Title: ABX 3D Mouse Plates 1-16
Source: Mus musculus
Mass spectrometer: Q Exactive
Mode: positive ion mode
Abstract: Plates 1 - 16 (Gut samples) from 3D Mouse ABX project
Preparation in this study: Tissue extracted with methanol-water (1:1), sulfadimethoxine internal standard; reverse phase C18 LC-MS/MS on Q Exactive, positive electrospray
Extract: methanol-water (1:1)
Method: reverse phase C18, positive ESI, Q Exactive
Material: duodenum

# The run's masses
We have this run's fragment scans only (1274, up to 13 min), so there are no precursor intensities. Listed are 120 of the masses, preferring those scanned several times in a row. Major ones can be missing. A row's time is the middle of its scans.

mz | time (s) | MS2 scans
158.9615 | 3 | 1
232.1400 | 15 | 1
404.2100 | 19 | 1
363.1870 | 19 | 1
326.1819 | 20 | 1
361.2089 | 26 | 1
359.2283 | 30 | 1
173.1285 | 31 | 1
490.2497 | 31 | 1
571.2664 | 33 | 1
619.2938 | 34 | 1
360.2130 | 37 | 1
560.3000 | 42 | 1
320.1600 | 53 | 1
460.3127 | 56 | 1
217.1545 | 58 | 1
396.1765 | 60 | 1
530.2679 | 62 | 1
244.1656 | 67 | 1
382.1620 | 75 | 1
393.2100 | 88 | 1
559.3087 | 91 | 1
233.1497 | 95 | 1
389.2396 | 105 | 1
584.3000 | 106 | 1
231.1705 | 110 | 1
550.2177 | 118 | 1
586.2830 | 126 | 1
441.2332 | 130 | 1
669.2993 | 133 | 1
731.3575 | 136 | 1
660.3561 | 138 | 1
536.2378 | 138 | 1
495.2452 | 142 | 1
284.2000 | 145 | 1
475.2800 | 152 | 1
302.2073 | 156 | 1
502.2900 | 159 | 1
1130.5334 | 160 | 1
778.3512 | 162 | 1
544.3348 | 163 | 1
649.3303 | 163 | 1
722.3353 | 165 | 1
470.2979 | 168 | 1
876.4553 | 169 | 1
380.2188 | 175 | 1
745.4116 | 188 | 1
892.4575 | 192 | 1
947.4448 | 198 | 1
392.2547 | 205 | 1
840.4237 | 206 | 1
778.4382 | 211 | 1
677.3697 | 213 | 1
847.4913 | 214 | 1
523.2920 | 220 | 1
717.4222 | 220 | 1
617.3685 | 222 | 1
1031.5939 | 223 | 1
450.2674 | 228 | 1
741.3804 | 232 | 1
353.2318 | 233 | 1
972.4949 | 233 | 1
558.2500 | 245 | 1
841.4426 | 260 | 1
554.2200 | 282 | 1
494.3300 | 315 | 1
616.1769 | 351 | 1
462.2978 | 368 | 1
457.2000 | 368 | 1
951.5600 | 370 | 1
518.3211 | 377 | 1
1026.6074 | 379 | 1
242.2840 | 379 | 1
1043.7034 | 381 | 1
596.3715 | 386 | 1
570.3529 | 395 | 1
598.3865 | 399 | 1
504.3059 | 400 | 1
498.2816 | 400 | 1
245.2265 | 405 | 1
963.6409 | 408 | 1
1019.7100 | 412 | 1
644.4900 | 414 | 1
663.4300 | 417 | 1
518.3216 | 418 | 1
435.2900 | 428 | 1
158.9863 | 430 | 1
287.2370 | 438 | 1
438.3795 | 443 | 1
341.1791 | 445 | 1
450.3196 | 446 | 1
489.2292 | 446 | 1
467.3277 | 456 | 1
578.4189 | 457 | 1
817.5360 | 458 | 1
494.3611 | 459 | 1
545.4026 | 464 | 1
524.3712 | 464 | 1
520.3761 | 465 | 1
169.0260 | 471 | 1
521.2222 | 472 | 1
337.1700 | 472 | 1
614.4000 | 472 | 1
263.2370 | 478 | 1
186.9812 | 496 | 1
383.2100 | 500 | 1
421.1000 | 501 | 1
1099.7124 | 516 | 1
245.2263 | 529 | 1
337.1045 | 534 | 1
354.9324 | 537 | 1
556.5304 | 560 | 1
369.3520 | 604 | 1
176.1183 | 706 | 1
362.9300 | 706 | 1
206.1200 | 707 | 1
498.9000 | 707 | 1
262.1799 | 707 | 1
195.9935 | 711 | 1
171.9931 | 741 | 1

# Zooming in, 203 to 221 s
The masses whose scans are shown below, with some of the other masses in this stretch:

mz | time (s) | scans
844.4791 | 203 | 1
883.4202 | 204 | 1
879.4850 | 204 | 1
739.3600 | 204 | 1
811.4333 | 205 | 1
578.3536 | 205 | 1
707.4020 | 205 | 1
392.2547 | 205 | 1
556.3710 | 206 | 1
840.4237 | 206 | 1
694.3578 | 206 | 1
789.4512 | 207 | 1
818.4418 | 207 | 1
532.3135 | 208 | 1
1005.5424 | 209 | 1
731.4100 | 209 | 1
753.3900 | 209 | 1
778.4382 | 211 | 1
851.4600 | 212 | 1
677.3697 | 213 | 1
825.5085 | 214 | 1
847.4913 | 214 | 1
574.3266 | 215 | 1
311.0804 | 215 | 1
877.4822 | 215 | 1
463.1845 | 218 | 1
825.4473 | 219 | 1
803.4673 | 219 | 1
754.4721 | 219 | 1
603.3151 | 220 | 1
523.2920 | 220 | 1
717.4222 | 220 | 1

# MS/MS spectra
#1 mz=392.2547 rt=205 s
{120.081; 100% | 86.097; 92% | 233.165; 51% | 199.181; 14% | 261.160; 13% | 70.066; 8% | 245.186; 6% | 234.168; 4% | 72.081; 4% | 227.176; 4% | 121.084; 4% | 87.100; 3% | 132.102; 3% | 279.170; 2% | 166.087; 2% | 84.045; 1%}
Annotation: C21H34N3O4+; most likely C21H33N3O4 as [M+H]+. No structure assigned. Class: Polypeptides.
Candidates for C21H33N3O4 [M+H]+, with the chance of each: Leu-Leu-Phe, CC(C)CC(N)C(=O)NC(CC(C)C)C(=O)NC(Cc1ccccc1)C(=O)O (14%) | Ile-Leu-Phe, CCC(C)C(N)C(=O)NC(CC(C)C)C(=O)NC(Cc1ccccc1)C(=O)O (5%) | Ile-Ile-Phe, CCC(C)C(N)C(=O)NC(C(=O)NC(Cc1ccccc1)C(=O)O)C(C)CC (4%) | Leu-Ile-Phe, CCC(C)C(NC(=O)C(N)CC(C)C)C(=O)NC(Cc1ccccc1)C(=O)O (3%) | none of these (74%)
Annotated peaks: 70.066: C4H8N+ | 86.097: C5H12N+ | 120.081: C8H10N+ | 199.181: C11H23N2O+ (loss of C10H11NO3) | 233.165: C14H21N2O+ (loss of C7H13NO3) | 245.186: C12H25N2O3+ (loss of C9H9NO) | 261.160: C15H21N2O2+ (loss of C6H13NO2)

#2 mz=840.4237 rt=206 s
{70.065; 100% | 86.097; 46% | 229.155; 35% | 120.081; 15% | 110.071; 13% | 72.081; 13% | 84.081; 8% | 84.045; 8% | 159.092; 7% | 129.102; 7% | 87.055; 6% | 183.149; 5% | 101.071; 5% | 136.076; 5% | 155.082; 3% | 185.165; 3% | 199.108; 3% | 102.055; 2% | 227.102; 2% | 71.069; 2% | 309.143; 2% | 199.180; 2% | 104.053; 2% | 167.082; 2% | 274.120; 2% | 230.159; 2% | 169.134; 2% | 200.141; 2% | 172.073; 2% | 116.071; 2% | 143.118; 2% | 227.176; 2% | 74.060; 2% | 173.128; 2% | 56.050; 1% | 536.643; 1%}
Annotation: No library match. No confident formula. Low-mass fragments fit 159.092 C10H11N2+, 120.081 C8H10N+, 110.071 C5H8N3+, 87.055 C3H7N2O+, 86.097 C5H12N+, 84.081 C5H10N+, 84.045 C4H6NO+, 72.081 C4H10N+, 70.065 C4H8N+.

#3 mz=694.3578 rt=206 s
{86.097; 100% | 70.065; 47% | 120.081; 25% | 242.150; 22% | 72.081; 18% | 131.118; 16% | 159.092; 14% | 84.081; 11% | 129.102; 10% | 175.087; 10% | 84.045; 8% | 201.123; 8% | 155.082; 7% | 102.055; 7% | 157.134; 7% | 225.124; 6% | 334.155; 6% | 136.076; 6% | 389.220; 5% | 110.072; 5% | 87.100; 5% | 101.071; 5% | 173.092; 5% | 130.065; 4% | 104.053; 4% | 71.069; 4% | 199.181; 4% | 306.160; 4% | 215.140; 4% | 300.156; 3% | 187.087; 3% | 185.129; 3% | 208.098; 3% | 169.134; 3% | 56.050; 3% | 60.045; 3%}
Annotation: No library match. No confident formula. Low-mass fragments fit 159.092 C10H11N2+, 157.134 C8H17N2O+, 155.082 C7H11N2O2+, 136.076 C8H10NO+, 131.118 C6H15N2O+, 120.081 C8H10N+, 110.072 C5H8N3+, 102.055 C4H8NO2+, 86.097 C5H12N+, 84.081 C5H10N+, 84.045 C4H6NO+, 72.081 C4H10N+, 70.065 C4H8N+.

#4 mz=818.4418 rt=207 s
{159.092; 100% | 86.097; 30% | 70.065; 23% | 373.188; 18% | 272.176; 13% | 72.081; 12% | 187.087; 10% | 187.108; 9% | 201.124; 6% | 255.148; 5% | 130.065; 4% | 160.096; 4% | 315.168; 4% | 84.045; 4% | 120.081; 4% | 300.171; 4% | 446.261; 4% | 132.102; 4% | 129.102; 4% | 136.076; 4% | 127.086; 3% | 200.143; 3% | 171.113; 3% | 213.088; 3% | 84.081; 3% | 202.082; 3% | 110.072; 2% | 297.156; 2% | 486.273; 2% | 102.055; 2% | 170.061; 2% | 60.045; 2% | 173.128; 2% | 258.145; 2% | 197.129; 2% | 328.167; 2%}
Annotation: Ion formula probably C38H60N9O11+.
Annotated peaks: 70.065: C4H8N+ | 72.081: C4H10N+ | 86.097: C5H12N+ | 130.065: C9H8N+ | 159.092: C10H11N2+ | 187.087: C11H11N2O+ | 187.108: C8H15N2O3+ | 201.124: C9H17N2O3+ | 272.176: C16H22N3O+

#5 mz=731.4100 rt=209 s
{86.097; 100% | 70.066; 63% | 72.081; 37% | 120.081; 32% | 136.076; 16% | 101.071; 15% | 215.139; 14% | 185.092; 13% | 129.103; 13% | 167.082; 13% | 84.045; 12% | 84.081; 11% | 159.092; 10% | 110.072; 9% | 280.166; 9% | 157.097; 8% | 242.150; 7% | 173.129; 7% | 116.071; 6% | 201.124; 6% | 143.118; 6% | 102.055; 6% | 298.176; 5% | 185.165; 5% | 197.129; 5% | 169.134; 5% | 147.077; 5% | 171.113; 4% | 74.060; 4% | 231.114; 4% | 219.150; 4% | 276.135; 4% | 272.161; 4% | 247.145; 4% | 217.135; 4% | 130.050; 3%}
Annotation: Ion formula probably C35H55N8O9+. This scan alone may not settle the call.
Candidates for C35H54N8O9 [M+H]+, with the chance of each: CC(C)CC(N)C(=O)N1CCCC1C(=O)NC(Cc1ccccc1)C(=O)NC(CC(N)=O)C(=O)NC(CCC(N)=O)C(=O)NC(CC(C)C)C(=O)O (17%) | none of these (83%)
Annotated peaks: 70.066: C4H8N+ | 72.081: C4H10N+ | 74.060: C3H8NO+ | 84.045: C4H6NO+ | 84.081: C5H10N+ | 86.097: C5H12N+ | 101.071: C4H9N2O+ | 102.055: C4H8NO2+ | 110.072: C5H8N3+ | 116.071: C5H10NO2+ | 120.081: C8H10N+ | 136.076: C8H10NO+ | 143.118: C7H15N2O+ | 147.077: C5H11N2O3+ | 157.097: C7H13N2O2+ | 159.092: C10H11N2+ | 167.082: C8H11N2O2+ | 169.134: C9H17N2O+ | 171.113: C8H15N2O2+ | 173.129: C8H17N2O2+ | 185.092: C8H13N2O3+ | 185.165: C10H21N2O+ | 197.129: C10H17N2O2+ | 201.124: C9H17N2O3+ | 215.139: C10H19N2O3+ | 219.150: C13H19N2O+ | 231.114: C13H15N2O2+ | 242.150: C11H20N3O3+ | 280.166: C14H22N3O3+ | 298.176: C14H24N3O4+

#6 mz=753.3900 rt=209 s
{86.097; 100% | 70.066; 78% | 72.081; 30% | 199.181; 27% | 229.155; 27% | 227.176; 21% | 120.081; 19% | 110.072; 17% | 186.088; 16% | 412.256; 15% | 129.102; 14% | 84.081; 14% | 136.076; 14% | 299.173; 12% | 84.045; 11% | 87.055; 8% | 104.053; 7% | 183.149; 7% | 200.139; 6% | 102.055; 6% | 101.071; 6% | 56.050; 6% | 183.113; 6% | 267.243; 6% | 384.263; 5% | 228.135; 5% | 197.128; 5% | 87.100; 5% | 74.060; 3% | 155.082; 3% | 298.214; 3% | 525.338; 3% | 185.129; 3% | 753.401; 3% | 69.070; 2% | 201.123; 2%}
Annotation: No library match. No confident formula. Low-mass fragments fit 136.076 C8H10NO+, 120.081 C8H10N+, 110.072 C5H8N3+, 102.055 C4H8NO2+, 101.071 C4H9N2O+, 87.055 C3H7N2O+, 86.097 C5H12N+, 84.081 C5H10N+, 84.045 C4H6NO+, 72.081 C4H10N+, 70.066 C4H8N+, 56.050 C3H6N+.

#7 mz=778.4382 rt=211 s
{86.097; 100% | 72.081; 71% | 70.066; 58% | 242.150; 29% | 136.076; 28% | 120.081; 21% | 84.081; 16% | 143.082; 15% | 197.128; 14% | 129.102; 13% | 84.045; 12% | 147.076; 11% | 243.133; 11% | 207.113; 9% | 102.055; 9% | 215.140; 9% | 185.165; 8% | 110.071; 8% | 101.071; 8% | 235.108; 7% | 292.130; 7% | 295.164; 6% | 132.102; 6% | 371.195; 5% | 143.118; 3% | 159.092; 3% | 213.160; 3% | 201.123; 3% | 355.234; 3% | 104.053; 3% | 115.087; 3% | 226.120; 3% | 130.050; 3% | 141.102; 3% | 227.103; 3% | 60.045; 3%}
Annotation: Ion formula probably C37H60N7O11+.
Annotated peaks: 70.066: C4H8N+ | 72.081: C4H10N+ | 84.045: C4H6NO+ | 84.081: C5H10N+ | 86.097: C5H12N+ | 101.071: C4H9N2O+ | 102.055: C4H8NO2+ | 110.071: C5H8N3+ | 120.081: C8H10N+ | 132.102: C6H14NO2+ | 136.076: C8H10NO+ | 143.082: C6H11N2O2+ | 147.076: C5H11N2O3+ | 185.165: C10H21N2O+ | 197.128: C10H17N2O2+ | 207.113: C11H15N2O2+ | 215.140: C10H19N2O3+ | 235.108: C12H15N2O3+ | 242.150: C11H20N3O3+ | 243.133: C9H17N5O3+•

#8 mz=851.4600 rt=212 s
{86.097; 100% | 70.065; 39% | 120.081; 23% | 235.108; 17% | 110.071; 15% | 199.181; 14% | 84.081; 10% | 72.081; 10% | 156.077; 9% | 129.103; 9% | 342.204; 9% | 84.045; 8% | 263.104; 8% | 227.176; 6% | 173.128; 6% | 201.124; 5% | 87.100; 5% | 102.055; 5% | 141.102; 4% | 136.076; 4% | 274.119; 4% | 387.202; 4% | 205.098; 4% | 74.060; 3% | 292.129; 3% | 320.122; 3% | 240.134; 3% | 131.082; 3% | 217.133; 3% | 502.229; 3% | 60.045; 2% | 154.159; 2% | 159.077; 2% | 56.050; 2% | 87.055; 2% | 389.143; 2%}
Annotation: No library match. No confident formula. Low-mass fragments fit 156.077 C6H10N3O2+, 120.081 C8H10N+, 110.071 C5H8N3+, 86.097 C5H12N+, 84.081 C5H10N+, 84.045 C4H6NO+, 72.081 C4H10N+, 70.065 C4H8N+.

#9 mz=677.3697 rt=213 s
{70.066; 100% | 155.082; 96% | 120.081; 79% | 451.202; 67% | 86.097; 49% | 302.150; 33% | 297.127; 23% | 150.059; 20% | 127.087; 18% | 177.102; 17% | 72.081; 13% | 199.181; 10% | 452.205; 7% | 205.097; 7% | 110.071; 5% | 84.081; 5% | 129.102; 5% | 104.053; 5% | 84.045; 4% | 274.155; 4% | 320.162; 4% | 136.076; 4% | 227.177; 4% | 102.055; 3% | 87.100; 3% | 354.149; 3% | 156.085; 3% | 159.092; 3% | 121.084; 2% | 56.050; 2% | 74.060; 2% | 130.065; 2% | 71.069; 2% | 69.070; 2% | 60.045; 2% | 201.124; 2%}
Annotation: Ion formula probably C33H53N6O7S+.
Annotated peaks: 70.066: C4H8N+ | 72.081: C4H10N+ | 84.045: C4H6NO+ | 84.081: C5H10N+ | 86.097: C5H12N+ | 104.053: C4H10NS+ | 110.071: C5H8N3+ | 120.081: C8H10N+ | 127.087: C6H11N2O+ | 150.059: C5H12NO2S+ | 155.082: C7H11N2O2+ | 177.102: C10H13N2O+ | 199.181: C11H23N2O+ | 205.097: C11H13N2O2+ | 274.155: C15H20N3O2+ | 451.202: C21H31N4O5S+

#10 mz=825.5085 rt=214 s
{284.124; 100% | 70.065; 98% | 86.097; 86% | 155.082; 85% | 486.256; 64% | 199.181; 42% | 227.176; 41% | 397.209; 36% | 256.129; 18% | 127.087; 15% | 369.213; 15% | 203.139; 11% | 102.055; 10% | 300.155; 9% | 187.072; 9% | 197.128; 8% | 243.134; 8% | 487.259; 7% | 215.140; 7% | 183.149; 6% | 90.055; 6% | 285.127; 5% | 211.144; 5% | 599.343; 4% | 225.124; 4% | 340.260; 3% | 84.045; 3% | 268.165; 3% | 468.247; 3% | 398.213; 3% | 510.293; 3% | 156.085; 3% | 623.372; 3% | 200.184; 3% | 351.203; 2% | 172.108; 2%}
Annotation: Ion formula probably C39H69N8O11+.
Annotated peaks: 70.065: C4H8N+ | 86.097: C5H12N+ | 90.055: C3H8NO2+ | 102.055: C4H8NO2+ | 127.087: C6H11N2O+ | 155.082: C7H11N2O2+ | 183.149: C10H19N2O+ | 187.072: C7H11N2O4+ | 197.128: C10H17N2O2+ | 199.181: C11H23N2O+ | 203.139: C9H19N2O3+ | 211.144: C11H19N2O2+ | 215.140: C10H19N2O3+ | 227.176: C12H23N2O2+ | 243.134: C11H19N2O4+ | 256.129: C11H18N3O4+ | 284.124: C12H18N3O5+ | 300.155: C13H22N3O5+ | 486.256: C21H36N5O8+

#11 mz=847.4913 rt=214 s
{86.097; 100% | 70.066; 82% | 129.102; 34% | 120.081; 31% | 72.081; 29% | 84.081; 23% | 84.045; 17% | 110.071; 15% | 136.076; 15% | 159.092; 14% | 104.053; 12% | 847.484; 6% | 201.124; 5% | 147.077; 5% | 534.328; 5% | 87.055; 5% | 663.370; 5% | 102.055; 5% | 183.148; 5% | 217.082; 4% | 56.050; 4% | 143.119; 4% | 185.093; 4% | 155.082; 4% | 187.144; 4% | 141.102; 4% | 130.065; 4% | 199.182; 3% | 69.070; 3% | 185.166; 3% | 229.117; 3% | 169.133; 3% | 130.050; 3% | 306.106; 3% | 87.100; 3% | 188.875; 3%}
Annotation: Ion formula probably C39H68N8NaO11+. Another ion of the same compound would help confirm this.
Annotated peaks: 56.050: C3H6N+ | 70.066: C4H8N+ | 72.081: C4H10N+ | 84.045: C4H6NO+ | 84.081: C5H10N+ | 86.097: C5H12N+ | 87.055: C3H7N2O+ | 102.055: C4H8NO2+ | 110.071: C5H8N3+ | 120.081: C8H10N+ | 136.076: C8H10NO+ | 143.119: C7H15N2O+ | 147.077: C5H11N2O3+ | 159.092: C10H11N2+ | 201.124: C9H17N2O3+ | 217.082: C8H13N2O5+ | 847.484: C39H68N8NaO11+ precursor

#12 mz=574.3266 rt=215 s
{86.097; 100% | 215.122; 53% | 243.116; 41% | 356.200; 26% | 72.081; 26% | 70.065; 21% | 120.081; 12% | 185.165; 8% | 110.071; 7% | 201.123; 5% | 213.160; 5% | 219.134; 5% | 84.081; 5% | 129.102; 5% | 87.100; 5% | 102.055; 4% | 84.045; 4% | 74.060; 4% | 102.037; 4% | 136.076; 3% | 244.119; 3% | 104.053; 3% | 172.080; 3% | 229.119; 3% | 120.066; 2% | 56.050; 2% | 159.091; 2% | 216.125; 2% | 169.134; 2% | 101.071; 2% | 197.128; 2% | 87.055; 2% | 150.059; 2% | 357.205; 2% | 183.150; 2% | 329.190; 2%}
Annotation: Ion formula probably C26H48N5O7S+.
Annotated peaks: 70.065: C4H8N+ | 72.081: C4H10N+ | 74.060: C3H8NO+ | 84.045: C4H6NO+ | 84.081: C5H10N+ | 86.097: C5H12N+ | 102.055: C4H8NO2+ | 110.071: C5H8N3+ | 120.081: C8H10N+ | 185.165: C10H21N2O+ | 201.123: C9H17N2O3+ | 213.160: C11H21N2O2+ | 215.122: C10H19N2OS+ | 219.134: C9H19N2O4+ | 356.200: C17H30N3O3S+

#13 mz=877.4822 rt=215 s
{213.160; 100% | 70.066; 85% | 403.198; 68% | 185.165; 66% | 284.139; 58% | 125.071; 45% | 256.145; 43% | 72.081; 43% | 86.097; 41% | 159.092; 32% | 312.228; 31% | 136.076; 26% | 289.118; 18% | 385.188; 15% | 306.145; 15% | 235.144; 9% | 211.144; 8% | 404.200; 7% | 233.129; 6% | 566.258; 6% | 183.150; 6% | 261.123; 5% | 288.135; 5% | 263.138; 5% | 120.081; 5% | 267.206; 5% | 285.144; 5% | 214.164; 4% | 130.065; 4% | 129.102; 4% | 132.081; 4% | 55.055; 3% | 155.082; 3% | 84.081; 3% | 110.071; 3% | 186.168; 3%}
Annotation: Likely Spinorphin, CC(C)CC(N)C(=O)NC(C(=O)NC(C(=O)NC(Cc1ccc(O)cc1)C(=O)N1CCCC1C(=O)NC(Cc1c[nH]c2ccccc12)C(=O)NC(C(=O)O)C(C)O)C(C)C)C(C)C or a close isomer (C45H64N8O10, [M+H]+).
Annotated peaks: 70.066: C4H8N+ | 72.081: C4H10N+ | 86.097: C5H12N+ | 120.081: C8H10N+ | 125.071: C6H9N2O+ | 136.076: C8H10NO+ | 159.092: C10H11N2+ | 183.150: C10H19N2O+ | 185.165: C10H21N2O+ | 211.144: C11H19N2O2+ | 213.160: C11H21N2O2+ | 233.129: C13H17N2O2+ | 235.144: C13H19N2O2+ | 256.145: C15H18N3O+ | 261.123: C14H17N2O3+ | 284.139: C16H18N3O2+ | 288.135: C15H18N3O3+ | 289.118: C15H17N2O4+ | 312.228: C16H30N3O3+ | 566.258: C24H36N7O9+

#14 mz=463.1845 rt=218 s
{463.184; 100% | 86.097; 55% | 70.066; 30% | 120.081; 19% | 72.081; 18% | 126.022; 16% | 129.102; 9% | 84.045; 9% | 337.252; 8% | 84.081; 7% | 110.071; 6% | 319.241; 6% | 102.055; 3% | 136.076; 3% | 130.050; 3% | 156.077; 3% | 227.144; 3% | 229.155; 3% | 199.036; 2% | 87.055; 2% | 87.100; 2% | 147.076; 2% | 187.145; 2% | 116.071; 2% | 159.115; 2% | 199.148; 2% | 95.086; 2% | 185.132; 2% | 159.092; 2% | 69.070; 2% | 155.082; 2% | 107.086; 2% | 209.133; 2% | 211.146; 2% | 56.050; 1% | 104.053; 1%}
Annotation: [M+Na]+ of C24H28N2O6; best candidate, uncertain: Diferuloyl putrescine, COc1cc(C=CC(=O)NCCCCNC(=O)C=Cc2ccc(O)c(OC)c2)ccc1O. Class: Cinnamic acids and derivatives.
Candidates for C24H28N2O6 [M+Na]+, with the chance of each: Diferuloyl putrescine, COc1cc(C=CC(=O)NCCCCNC(=O)C=Cc2ccc(O)c(OC)c2)ccc1O (65%) | COc1ccc(C=CC(=O)NCCCCNC(=O)C=Cc2ccc(OC)c(O)c2)cc1O (5%) | none of these (30%)
Annotated peaks: 70.066: C4H8N+ | 72.081: C4H10N+ | 84.045: C4H6NO+ | 84.081: C5H10N+ | 86.097: C5H12N+ | 87.055: C3H7N2O+ | 102.055: C4H8NO2+ | 120.081: C8H10N+ | 130.050: C5H8NO3+ | 136.076: C8H10NO+ | 227.144: C16H19O+ | 463.184: C24H28N2NaO6+ precursor

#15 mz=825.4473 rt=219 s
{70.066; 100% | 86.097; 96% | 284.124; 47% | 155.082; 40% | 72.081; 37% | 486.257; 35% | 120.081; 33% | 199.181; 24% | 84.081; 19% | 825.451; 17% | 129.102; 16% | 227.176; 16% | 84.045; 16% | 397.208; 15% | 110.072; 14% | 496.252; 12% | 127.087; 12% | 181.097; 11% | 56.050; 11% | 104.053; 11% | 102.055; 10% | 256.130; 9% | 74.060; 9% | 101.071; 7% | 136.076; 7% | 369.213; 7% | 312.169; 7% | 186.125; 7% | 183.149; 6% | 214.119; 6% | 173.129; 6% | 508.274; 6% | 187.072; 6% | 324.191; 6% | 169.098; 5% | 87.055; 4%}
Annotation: Ion formula probably C41H61N8O10+. This scan alone may not settle the call.
Annotated peaks: 56.050: C3H6N+ | 70.066: C4H8N+ | 72.081: C4H10N+ | 74.060: C3H8NO+ | 84.045: C4H6NO+ | 84.081: C5H10N+ | 86.097: C5H12N+ | 101.071: C4H9N2O+ | 102.055: C4H8NO2+ | 110.072: C5H8N3+ | 120.081: C8H10N+ | 127.087: C6H11N2O+ | 136.076: C8H10NO+ | 155.082: C7H11N2O2+ | 169.098: C8H13N2O2+ | 173.129: C8H17N2O2+ | 181.097: C9H13N2O2+ | 183.149: C10H19N2O+ | 186.125: C8H16N3O2+ | 199.181: C11H23N2O+ | 214.119: C9H16N3O3+ | 227.176: C12H23N2O2+ | 284.124: C12H18N3O5+ | 486.257: C21H36N5O8+ | 496.252: C21H34N7O7+ | 508.274: C19H38N7O9+ | 825.451: C41H61N8O10+ precursor

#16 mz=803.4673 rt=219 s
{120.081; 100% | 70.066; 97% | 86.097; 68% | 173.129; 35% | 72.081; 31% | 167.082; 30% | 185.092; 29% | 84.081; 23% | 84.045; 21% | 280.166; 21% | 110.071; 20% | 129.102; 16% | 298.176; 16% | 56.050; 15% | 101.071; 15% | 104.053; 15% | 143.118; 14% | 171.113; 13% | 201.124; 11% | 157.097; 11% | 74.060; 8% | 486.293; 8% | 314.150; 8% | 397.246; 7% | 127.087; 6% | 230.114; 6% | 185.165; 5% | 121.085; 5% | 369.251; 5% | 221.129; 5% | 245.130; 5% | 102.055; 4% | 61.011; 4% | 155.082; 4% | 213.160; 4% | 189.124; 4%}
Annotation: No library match. No confident formula. Low-mass fragments fit 173.129 C8H17N2O2+, 171.113 C8H15N2O2+, 167.082 C8H11N2O2+, 157.097 C7H13N2O2+, 143.118 C7H15N2O+, 127.087 C6H11N2O+, 120.081 C8H10N+, 110.071 C5H8N3+, 101.071 C4H9N2O+, 86.097 C5H12N+, 84.081 C5H10N+, 84.045 C4H6NO+, 74.060 C3H8NO+, 72.081 C4H10N+, 70.066 C4H8N+, 56.050 C3H6N+.

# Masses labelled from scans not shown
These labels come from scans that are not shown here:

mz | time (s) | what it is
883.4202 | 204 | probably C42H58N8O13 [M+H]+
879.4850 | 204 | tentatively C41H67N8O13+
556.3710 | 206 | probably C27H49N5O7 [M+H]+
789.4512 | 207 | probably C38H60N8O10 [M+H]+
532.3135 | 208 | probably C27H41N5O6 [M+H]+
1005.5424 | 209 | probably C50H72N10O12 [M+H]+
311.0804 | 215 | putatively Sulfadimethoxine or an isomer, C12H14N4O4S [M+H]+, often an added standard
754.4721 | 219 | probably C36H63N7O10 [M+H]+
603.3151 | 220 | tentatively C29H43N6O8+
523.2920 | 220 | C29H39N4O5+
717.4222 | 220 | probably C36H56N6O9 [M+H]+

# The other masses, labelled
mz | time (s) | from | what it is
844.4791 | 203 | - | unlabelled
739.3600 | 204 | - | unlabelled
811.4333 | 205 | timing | probably [M+Na]+ of the molecule that gives 789.4512 (C38H60N8O10)
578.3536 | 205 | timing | probably [M+Na]+ of the molecule that gives 556.3710 (C27H49N5O7)
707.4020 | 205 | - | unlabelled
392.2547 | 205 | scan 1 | probably C21H33N3O4 [M+H]+
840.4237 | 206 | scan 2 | unlabelled
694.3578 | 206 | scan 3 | unlabelled
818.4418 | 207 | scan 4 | tentatively C38H60N9O11+
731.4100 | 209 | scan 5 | tentatively C35H55N8O9+
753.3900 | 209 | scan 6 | unlabelled
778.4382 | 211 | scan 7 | tentatively C37H60N7O11+
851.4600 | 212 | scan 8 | unlabelled
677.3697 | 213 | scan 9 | tentatively C33H53N6O7S+
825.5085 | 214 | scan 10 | tentatively C39H69N8O11+
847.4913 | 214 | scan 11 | tentatively C39H68N8NaO11+
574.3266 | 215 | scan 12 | tentatively C26H48N5O7S+
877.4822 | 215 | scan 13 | likely Spinorphin or an isomer, C45H64N8O10 [M+H]+
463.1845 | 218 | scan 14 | tentatively Diferuloyl putrescine, C24H28N2O6 [M+Na]+
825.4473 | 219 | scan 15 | tentatively C41H61N8O10+
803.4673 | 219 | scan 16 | unlabelled

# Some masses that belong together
- At 206 s, 2 masses probably come from one molecule, C27H49N5O7: 556.3710 [M+H]+ and 578.3536 [M+Na]+.
- At 207 s, 2 masses probably come from one molecule, C38H60N8O10: 789.4512 [M+H]+ and 811.4333 [M+Na]+.